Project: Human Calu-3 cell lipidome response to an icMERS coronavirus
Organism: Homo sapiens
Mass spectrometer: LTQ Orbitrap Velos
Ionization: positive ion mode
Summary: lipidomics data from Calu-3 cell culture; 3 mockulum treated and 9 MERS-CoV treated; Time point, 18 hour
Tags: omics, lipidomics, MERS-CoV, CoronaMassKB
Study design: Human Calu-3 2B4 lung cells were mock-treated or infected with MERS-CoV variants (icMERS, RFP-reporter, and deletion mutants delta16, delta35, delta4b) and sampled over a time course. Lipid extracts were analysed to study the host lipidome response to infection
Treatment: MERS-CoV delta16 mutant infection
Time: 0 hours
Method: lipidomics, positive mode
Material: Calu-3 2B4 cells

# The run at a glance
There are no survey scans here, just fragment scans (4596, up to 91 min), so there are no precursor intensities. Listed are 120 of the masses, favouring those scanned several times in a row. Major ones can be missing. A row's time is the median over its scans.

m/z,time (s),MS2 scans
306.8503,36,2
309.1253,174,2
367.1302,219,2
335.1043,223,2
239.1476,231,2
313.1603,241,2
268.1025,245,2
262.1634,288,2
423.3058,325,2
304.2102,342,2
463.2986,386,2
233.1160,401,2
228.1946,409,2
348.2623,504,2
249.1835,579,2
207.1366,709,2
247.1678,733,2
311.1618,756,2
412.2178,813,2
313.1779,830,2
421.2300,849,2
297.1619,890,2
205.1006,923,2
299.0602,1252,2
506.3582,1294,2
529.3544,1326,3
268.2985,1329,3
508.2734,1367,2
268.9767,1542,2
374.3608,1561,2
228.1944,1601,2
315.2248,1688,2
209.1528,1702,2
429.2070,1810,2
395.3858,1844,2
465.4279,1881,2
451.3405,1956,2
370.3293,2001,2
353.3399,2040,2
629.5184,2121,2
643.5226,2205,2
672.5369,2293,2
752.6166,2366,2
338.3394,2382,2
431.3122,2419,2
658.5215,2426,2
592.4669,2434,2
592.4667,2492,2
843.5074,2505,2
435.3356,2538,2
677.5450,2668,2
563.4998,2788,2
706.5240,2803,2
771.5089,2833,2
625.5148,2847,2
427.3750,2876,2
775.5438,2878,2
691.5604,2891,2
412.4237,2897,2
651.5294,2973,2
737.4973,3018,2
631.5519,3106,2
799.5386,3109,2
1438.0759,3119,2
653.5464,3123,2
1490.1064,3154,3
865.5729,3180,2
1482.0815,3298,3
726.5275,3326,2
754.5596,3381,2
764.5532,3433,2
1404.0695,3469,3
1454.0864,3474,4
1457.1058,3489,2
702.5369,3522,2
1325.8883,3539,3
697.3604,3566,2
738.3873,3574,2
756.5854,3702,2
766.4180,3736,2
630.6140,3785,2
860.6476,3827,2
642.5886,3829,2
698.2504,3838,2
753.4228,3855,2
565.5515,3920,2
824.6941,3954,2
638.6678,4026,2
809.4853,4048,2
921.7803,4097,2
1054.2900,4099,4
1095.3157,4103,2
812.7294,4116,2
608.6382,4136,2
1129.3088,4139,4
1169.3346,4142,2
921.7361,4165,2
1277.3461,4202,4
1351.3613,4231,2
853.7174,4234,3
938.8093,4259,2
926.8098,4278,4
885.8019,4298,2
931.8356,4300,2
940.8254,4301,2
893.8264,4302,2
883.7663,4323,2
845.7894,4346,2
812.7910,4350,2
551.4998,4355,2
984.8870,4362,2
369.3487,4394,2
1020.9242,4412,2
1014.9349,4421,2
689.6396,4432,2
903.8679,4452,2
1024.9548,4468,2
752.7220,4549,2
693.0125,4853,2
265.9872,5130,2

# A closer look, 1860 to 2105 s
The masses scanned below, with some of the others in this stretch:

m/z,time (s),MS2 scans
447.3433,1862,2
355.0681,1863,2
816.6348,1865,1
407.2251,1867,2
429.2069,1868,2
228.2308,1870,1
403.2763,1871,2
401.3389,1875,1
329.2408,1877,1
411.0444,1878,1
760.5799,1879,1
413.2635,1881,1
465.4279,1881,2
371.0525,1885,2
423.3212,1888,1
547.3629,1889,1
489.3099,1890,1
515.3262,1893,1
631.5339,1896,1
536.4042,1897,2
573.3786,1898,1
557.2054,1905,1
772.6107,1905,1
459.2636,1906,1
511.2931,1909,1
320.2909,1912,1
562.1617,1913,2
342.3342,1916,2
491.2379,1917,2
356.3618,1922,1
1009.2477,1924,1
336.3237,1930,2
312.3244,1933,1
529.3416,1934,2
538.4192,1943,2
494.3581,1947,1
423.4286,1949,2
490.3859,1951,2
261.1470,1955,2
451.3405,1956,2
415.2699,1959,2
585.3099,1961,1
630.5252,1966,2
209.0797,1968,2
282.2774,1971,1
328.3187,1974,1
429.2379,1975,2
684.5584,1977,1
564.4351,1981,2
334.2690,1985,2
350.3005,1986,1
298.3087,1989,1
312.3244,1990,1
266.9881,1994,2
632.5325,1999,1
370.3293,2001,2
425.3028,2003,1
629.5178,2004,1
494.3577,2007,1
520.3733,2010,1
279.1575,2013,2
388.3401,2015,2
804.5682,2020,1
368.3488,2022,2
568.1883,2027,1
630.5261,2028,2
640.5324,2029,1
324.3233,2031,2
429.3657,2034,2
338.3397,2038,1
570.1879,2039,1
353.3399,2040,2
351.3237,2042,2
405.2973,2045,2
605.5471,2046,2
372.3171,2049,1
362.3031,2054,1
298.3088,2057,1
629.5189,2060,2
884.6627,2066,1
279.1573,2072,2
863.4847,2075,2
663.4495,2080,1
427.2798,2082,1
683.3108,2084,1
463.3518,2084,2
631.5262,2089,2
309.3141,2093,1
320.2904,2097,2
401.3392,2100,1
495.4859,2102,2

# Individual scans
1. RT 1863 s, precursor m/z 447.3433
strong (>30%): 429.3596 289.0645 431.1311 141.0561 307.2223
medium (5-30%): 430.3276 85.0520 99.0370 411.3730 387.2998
Ion formula probably C28H47O4+. This scan alone may not settle the call. Much of the strong signal is not assigned to this ion.

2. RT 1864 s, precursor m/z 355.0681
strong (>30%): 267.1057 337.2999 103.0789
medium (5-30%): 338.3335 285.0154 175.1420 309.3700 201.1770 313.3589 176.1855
Likely siloxane background ion. This scan alone may not settle the call.

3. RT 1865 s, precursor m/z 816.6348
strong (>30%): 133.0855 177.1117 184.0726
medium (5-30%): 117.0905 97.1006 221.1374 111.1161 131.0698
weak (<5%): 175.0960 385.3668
Fragments with one fitting formula: 133.0855 C6H13O3+, 131.0698 C6H11O3+, 117.0905 C6H13O2+, 111.1161 C8H15+, 97.1006 C7H13+.

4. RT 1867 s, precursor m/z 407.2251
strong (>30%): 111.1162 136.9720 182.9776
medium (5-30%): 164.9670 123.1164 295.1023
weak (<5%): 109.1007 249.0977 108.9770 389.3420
Ion C20H39O4S2+, likely [M+H]+ of C20H38O4S2; structure open.
Structure candidates for C20H38O4S2 [M+H]+, most likely first:
- CCCCC(CC)COC(=O)CSSCC(=O)OCC(CC)CCCC, p=0.26
- CC(C)CCCCCOC(=O)CSSCC(=O)OCCCCCC(C)C, p=0.12
- octyl 2-[(2-octoxy-2-oxoethyl)disulfanyl]acetate, CCCCCCCCOC(=O)CSSCC(=O)OCCCCCCCC, p=0.06
- none of these, p=0.56
Peaks:
- 109.1007: C8H13+
- 111.1162: C8H15+
- 123.1164: C9H15+
- 136.9720: C3H5O2S2+
- 164.9670: C4H5O3S2+
- 182.9776: C4H7O4S2+
- 249.0977: C11H21O2S2+
- 295.1023: C12H23O4S2+

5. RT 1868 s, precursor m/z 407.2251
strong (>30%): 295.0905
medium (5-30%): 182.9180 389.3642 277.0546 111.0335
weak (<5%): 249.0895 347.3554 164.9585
The ion is C20H39O4S2+. This scan alone may not settle the call. Much of the strong signal is not assigned to this ion.

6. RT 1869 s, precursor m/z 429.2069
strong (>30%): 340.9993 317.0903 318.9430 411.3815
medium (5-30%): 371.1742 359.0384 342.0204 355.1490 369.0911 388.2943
Appears at about the same time as scan 4, and the two masses fit one molecule, C20H38O4S2, as [M+H]+ there and [M+Na]+ here. So this ion is probably C20H38NaO4S2+.

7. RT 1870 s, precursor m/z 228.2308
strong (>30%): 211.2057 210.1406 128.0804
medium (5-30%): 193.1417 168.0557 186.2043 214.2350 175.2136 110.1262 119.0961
Ion formula probably C14H30NO+. Much of the strong signal is not assigned to this ion.

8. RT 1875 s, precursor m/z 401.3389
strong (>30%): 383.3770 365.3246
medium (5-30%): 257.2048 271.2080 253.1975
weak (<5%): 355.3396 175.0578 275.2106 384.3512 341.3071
Ion formula probably C27H45O2+. This scan alone may not settle the call. Much of the strong signal is not assigned to this ion.

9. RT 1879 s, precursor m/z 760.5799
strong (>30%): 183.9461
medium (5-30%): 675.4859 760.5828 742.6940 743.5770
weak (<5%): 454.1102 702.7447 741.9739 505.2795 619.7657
Ion formula probably C42H83NO8P+. This scan alone may not settle the call. Much of the strong signal is not assigned to this ion.

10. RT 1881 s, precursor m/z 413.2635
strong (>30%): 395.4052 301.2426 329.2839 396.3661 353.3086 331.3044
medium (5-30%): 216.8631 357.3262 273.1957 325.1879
Ion formula probably C24H38NaO4+. This scan alone may not settle the call.

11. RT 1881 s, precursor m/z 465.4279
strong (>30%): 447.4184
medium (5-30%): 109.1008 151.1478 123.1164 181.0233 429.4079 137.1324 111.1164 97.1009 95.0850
The ion is C30H57O3+.
Peaks:
- 95.0850: C7H11+
- 97.1009: C7H13+
- 109.1008: C8H13+
- 111.1164: C8H15+
- 123.1164: C9H15+
- 137.1324: C10H17+
- 151.1478: C11H19+
- 429.4079: C30H53O+ (loss of 2 H2O)
- 447.4184: C30H55O2+ (loss of H2O)

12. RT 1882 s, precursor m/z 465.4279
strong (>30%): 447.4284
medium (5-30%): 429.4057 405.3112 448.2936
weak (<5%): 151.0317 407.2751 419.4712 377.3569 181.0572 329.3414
The ion is C30H57O3+. This scan alone may not settle the call. Much of the strong signal is not assigned to this ion.

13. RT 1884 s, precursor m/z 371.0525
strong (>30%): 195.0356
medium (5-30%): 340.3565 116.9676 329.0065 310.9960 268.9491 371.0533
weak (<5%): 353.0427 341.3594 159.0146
Likely metal adduct ion. This scan alone may not settle the call.

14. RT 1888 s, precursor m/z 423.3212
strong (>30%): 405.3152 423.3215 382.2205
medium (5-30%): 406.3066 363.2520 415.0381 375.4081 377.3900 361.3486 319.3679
Ion formula probably C27H44NaO2+. Another ion of the same compound would help confirm this.

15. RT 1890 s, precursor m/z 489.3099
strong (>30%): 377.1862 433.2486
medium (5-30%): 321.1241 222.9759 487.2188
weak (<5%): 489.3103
Ion C29H46O4P+, likely [M+H]+ of C29H45O4P; structure open.
Structure candidates for C29H45O4P [M+H]+, most likely first:
- bis(2,4-ditert-butylphenyl) methyl phosphate, COP(=O)(Oc1ccc(C(C)(C)C)cc1C(C)(C)C)Oc1ccc(C(C)(C)C)cc1C(C)(C)C, p=0.37
- none of these, p=0.63
Peaks:
- 321.1241: C17H22O4P+
- 377.1862: C21H30O4P+
- 433.2486: C25H38O4P+ (loss of C4H8)
- 489.3103: precursor

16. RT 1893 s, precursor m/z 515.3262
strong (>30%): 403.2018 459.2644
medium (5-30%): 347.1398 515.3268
Ion C31H48O4P+, likely [M+H]+ of C31H47O4P; structure open.
Peaks:
- 347.1398: C19H24O4P+
- 403.2018: C23H32O4P+
- 459.2644: C27H40O4P+ (loss of C4H8)
- 515.3268: precursor

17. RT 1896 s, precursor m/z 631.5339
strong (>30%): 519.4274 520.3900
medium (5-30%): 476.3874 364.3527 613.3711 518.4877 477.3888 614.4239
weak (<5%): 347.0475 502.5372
Likely inorganic or metal-containing ion. This scan alone may not settle the call.

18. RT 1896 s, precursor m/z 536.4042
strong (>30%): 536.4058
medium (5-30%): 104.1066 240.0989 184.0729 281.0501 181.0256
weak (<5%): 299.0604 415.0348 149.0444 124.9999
Level 3: C28H58NO6P | [M+H]+ | LPC O-20:1 or isomer.
Peaks:
- 104.1066: C5H14NO+
- 124.9999: C2H6O4P+
- 181.0256: C5H10O5P+
- 184.0729: C5H15NO4P+
- 240.0989: C8H19NO5P+
- 536.4058: precursor

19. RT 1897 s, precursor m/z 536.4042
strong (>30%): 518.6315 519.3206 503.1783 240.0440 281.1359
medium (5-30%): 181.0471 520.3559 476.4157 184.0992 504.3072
The ion is C28H59NO6P+. This scan alone may not settle the call.

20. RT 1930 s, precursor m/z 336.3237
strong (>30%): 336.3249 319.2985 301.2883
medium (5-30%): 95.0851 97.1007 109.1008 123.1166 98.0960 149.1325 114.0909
The ion is C22H42NO+.
Peaks:
- 95.0851: C7H11+
- 97.1007: C7H13+
- 98.0960: C6H12N+
- 109.1008: C8H13+
- 114.0909: C6H12NO+
- 123.1166: C9H15+
- 149.1325: C11H17+
- 301.2883: C22H37+ (loss of H2O + NH3)
- 319.2985: C22H39O+ (loss of NH3)
- 336.3249: precursor

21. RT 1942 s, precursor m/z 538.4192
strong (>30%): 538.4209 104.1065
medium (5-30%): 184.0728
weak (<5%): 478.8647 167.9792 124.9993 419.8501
Ion C28H61NO6P+, likely [M+H]+ of C28H60NO6P; structure open.
Peaks:
- 104.1065: C5H14NO+
- 184.0728: C5H15NO4P+
- 538.4209: precursor

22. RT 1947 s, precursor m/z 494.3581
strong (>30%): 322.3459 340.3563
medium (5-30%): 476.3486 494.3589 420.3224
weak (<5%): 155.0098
[M+H]+ of LPE O-20:1, C25H52NO6P.
Peaks:
- 322.3459: C22H44N+
- 340.3563: C22H46NO+
- 420.3224: C22H47NO4P+ (loss of C3H6O2)
- 476.3486: C25H51NO5P+ (loss of H2O)
- 494.3589: precursor

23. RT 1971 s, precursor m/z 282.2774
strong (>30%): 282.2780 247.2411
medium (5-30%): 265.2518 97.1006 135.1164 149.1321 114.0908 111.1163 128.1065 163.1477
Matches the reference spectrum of FA 18:1 amide: C18H35NO, ion [M+H]+.
Peaks:
- 97.1006: C7H13+
- 111.1163: C8H15+
- 114.0908: C6H12NO+
- 128.1065: C7H14NO+
- 135.1164: C10H15+
- 149.1321: C11H17+
- 247.2411: C18H31+ (loss of H2O + NH3)
- 265.2518: C18H33O+ (loss of NH3)
- 282.2780: precursor

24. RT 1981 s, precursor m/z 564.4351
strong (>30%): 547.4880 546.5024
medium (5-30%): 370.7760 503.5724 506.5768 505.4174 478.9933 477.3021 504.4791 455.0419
The ion is C30H63NO6P+. This scan alone may not settle the call. Much of the strong signal is not assigned to this ion.

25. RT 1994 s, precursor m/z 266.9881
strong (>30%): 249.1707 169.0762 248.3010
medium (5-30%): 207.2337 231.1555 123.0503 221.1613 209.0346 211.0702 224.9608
Likely inorganic or metal-containing ion. This scan alone may not settle the call.

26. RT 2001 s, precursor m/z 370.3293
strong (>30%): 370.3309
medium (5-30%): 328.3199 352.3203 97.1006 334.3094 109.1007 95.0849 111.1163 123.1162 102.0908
Ion C22H44NO3+, likely [M+H]+ of C22H43NO3; structure open.
Peaks:
- 95.0849: C7H11+
- 97.1006: C7H13+
- 102.0908: C5H12NO+
- 109.1007: C8H13+
- 111.1163: C8H15+
- 123.1162: C9H15+
- 328.3199: C20H42NO2+ (loss of C2H2O)
- 334.3094: C22H40NO+ (loss of 2 H2O)
- 352.3203: C22H42NO2+ (loss of H2O)
- 370.3309: precursor

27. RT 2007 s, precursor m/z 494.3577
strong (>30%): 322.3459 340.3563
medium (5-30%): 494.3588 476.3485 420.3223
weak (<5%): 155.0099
[M+H]+ of LPE O-20:1, C25H52NO6P.
Peaks:
- 322.3459: C22H44N+
- 340.3563: C22H46NO+
- 420.3223: C22H47NO4P+ (loss of C3H6O2)
- 476.3485: C25H51NO5P+ (loss of H2O)
- 494.3588: precursor

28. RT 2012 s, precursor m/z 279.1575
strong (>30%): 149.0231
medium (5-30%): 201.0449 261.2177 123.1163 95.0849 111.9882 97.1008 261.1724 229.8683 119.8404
Ion C16H23O4+, likely [M+H]+ of C16H22O4; structure open.
Structure candidates for C16H22O4 [M+H]+, most likely first:
- Dibutyl phthalate, CCCCOC(=O)c1ccccc1C(=O)OCCCC, p=0.30
- Diisobutyl phthalate, CC(C)COC(=O)c1ccccc1C(=O)OCC(C)C, p=0.03
- none of these, p=0.67
Peaks:
- 95.0849: C7H11+
- 97.1008: C7H13+
- 123.1163: C9H15+
- 149.0231: C8H5O3+

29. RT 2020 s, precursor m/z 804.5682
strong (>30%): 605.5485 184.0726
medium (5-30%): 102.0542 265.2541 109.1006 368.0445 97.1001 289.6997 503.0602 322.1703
Ion C43H83NO10P+, likely [M+H]+ of C43H82NO10P; structure open. Likely class: Glycerophospholipids.
Peaks:
- 97.1001: C7H13+
- 102.0542: C4H8NO2+
- 109.1006: C8H13+
- 184.0726: C5H15NO4P+
- 605.5485: C39H73O4+

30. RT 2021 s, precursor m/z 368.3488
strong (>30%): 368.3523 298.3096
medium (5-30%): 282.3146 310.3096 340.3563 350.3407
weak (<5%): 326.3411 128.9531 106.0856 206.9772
The ion is C23H46NO2+.
Peaks:
- 282.3146: C19H40N+ (loss of C4H6O2)
- 298.3096: C19H40NO+ (loss of C4H6O)
- 310.3096: C20H40NO+ (loss of C3H6O)
- 326.3411: C21H44NO+ (loss of C2H2O)
- 340.3563: C22H46NO+ (loss of CO)
- 350.3407: C23H44NO+ (loss of H2O)
- 368.3523: precursor

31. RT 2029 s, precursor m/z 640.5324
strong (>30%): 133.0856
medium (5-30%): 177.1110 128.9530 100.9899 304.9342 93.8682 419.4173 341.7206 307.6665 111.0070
Ion C34H74NO9+, likely [M+NH4]+ of C34H70O9; structure open.
Structure candidates for C34H70O9 [M+NH4]+, most likely first:
- CCCCCCCCCCCCCCCCCCOCCOCCOCCOCCOCCOCCOCCOCCO, p=0.49
- CCCCCCCCCCOCCOCCOCCOCCOCCOCCOCCOCCOCCCCCCCC, p=0.04
- none of these, p=0.47
Peaks:
- 111.0070: C5H3O3+

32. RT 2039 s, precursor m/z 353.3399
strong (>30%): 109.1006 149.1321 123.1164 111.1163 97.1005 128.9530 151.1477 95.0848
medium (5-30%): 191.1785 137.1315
Ion C23H45O2+, likely [M+H]+ of C23H44O2; structure open.
Peaks:
- 95.0848: C7H11+
- 97.1005: C7H13+
- 109.1006: C8H13+
- 111.1163: C8H15+
- 123.1164: C9H15+
- 137.1315: C10H17+
- 149.1321: C11H17+
- 151.1477: C11H19+
- 191.1785: C14H23+

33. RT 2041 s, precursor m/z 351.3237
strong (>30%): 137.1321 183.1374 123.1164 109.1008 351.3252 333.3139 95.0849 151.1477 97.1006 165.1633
The ion is C23H43O2+.
Peaks:
- 95.0849: C7H11+
- 97.1006: C7H13+
- 109.1008: C8H13+
- 123.1164: C9H15+
- 137.1321: C10H17+
- 151.1477: C11H19+
- 165.1633: C12H21+
- 183.1374: C11H19O2+
- 333.3139: C23H41O+ (loss of H2O)
- 351.3252: precursor

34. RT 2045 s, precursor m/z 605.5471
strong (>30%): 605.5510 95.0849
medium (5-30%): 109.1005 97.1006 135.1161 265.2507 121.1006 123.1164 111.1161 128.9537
Ion C39H73O4+, likely [M+H-H2O]+ of C39H74O5; structure open.
Peaks:
- 95.0849: C7H11+
- 97.1006: C7H13+
- 109.1005: C8H13+
- 111.1161: C8H15+
- 121.1006: C9H13+
- 123.1164: C9H15+
- 135.1161: C10H15+
- 265.2507: C18H33O+
- 605.5510: precursor

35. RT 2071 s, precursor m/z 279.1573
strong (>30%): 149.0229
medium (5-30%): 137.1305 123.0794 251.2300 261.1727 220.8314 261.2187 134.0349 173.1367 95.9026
Ion C16H23O4+, likely [M+H]+ of C16H22O4; structure open. Likely class: Benzene and substituted derivatives.
Structure candidates for C16H22O4 [M+H]+, most likely first:
- Dibutyl phthalate, CCCCOC(=O)c1ccccc1C(=O)OCCCC, p=0.30
- none of these, p=0.70
Peaks:
- 123.0794: C8H11O+
- 134.0349: C8H6O2+•
- 149.0229: C8H5O3+

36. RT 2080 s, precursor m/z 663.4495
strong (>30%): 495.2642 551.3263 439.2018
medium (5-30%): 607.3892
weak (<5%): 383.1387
Level 2: Tris(2,4-di-tert-butylphenyl)phosphate | C42H63O4P | [M+H]+ | CC(C)(C)c1ccc(OP(=O)(Oc2ccc(C(C)(C)C)cc2C(C)(C)C)Oc2ccc(C(C)(C)C)cc2C(C)(C)C)c(C(C)(C)C)c1.
Peaks:
- 383.1387: C22H24O4P+
- 439.2018: C26H32O4P+
- 495.2642: C30H40O4P+
- 551.3263: C34H48O4P+
- 607.3892: C38H56O4P+ (loss of C4H8)

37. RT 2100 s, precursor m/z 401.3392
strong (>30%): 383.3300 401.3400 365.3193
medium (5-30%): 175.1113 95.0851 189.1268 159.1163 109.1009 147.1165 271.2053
The ion is C27H45O2+.
Peaks:
- 95.0851: C7H11+
- 109.1009: C8H13+
- 147.1165: C11H15+
- 159.1163: C12H15+
- 175.1113: C12H15O+
- 189.1268: C13H17O+
- 271.2053: C19H27O+
- 365.3193: C27H41+ (loss of 2 H2O)
- 383.3300: C27H43O+ (loss of H2O)
- 401.3400: precursor

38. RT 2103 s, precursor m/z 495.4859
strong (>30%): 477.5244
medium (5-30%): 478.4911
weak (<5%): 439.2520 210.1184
The ion is C31H63N2O2+. This scan alone may not settle the call. Much of the strong signal is not assigned to this ion.

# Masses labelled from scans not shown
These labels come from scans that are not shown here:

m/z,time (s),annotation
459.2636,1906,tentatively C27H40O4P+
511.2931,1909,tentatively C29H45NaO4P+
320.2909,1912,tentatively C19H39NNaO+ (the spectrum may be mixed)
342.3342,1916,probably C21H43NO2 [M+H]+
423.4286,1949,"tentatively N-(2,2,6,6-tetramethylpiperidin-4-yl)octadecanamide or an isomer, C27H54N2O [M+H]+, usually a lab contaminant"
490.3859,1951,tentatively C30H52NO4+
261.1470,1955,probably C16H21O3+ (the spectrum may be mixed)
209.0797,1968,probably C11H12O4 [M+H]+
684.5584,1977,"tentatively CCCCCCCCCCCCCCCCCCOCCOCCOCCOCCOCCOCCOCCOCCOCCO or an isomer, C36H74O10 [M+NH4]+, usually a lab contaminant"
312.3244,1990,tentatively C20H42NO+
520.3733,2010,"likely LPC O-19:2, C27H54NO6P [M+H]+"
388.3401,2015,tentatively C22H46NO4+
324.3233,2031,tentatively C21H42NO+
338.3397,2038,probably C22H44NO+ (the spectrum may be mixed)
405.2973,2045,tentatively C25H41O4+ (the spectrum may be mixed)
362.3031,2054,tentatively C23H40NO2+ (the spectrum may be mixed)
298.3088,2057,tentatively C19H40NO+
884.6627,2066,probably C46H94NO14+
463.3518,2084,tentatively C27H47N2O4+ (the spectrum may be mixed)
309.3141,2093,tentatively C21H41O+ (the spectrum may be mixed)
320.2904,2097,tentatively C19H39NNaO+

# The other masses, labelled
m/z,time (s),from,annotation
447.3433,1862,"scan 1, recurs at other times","tentatively C28H47O4+ (the spectrum may be mixed) (perhaps background, or a peak's tail)"
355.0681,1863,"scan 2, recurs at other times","probably a siloxane background ion (perhaps background, or a peak's tail)"
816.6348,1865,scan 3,unknown
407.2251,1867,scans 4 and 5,probably C20H38O4S2 [M+H]+
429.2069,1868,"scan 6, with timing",probably [M+Na]+ of the molecule that gives 407.2251 (C20H38O4S2)
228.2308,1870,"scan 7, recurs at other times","tentatively C14H30NO+ (the spectrum may be mixed) (perhaps background, or a peak's tail)"
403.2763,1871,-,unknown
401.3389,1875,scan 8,tentatively C27H45O2+ (the spectrum may be mixed)
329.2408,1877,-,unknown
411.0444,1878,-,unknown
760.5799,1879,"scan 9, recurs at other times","tentatively C42H83NO8P+ (the spectrum may be mixed) (perhaps background, or a peak's tail)"
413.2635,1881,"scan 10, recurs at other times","tentatively C24H38NaO4+ (perhaps background, or a peak's tail)"
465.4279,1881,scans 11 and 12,C30H57O3+
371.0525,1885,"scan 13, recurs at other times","probably a metal adduct ion (perhaps background, or a peak's tail)"
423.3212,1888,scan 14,tentatively C27H44NaO2+
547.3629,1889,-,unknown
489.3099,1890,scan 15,probably C29H45O4P [M+H]+
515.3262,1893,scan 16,probably C31H47O4P [M+H]+
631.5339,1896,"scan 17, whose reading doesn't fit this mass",unknown
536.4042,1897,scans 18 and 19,"tentatively LPC O-20:1 or an isomer, C28H58NO6P [M+H]+"
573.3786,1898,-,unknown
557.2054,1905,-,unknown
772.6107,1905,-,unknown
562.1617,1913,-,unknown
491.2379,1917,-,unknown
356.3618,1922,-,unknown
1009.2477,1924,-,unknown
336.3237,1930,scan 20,C22H42NO+
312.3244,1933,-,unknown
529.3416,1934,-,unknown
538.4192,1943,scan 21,probably C28H60NO6P [M+H]+
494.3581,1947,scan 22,"LPE O-20:1, C25H52NO6P [M+H]+"
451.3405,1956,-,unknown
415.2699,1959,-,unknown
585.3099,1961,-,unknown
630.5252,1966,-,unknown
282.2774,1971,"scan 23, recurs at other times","putatively FA 18:1 amide, C18H35NO [M+H]+, usually a lab contaminant (perhaps background, or a peak's tail)"
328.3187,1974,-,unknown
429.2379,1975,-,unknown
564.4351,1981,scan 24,probably C30H63NO6P+ (the spectrum may be mixed)
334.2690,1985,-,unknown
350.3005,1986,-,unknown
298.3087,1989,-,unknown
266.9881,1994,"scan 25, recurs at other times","probably an inorganic or metal-containing ion (perhaps background, or a peak's tail)"
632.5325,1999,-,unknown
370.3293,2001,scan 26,probably C22H43NO3 [M+H]+
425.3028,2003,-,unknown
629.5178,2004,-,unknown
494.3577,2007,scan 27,"LPE O-20:1, C25H52NO6P [M+H]+"
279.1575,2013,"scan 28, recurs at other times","probably C16H22O4 [M+H]+ (perhaps background, or a peak's tail)"
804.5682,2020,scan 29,probably C43H82NO10P [M+H]+
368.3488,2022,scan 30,C23H46NO2+
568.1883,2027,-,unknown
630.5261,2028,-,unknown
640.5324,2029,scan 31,probably C34H70O9 [M+NH4]+
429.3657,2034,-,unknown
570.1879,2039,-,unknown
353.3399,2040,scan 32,probably C23H44O2 [M+H]+
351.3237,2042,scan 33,C23H43O2+
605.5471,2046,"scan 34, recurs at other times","probably C39H74O5 [M+H-H2O]+ (perhaps background, or a peak's tail)"
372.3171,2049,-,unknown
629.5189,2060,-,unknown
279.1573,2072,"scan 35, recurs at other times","probably C16H22O4 [M+H]+ (perhaps background, or a peak's tail)"
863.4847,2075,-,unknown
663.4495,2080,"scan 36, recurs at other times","putatively Tris(2,4-di-tert-butylphenyl)phosphate, C42H63O4P [M+H]+, usually a lab contaminant (perhaps background, or a peak's tail)"
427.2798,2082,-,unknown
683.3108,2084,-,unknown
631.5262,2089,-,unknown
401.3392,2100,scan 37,C27H45O2+
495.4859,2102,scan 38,probably C31H63N2O2+ (the spectrum may be mixed)

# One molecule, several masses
- At 1867 s, 2 masses probably come from one molecule, C20H38O4S2: 407.2251 [M+H]+ and 429.2069 [M+Na]+.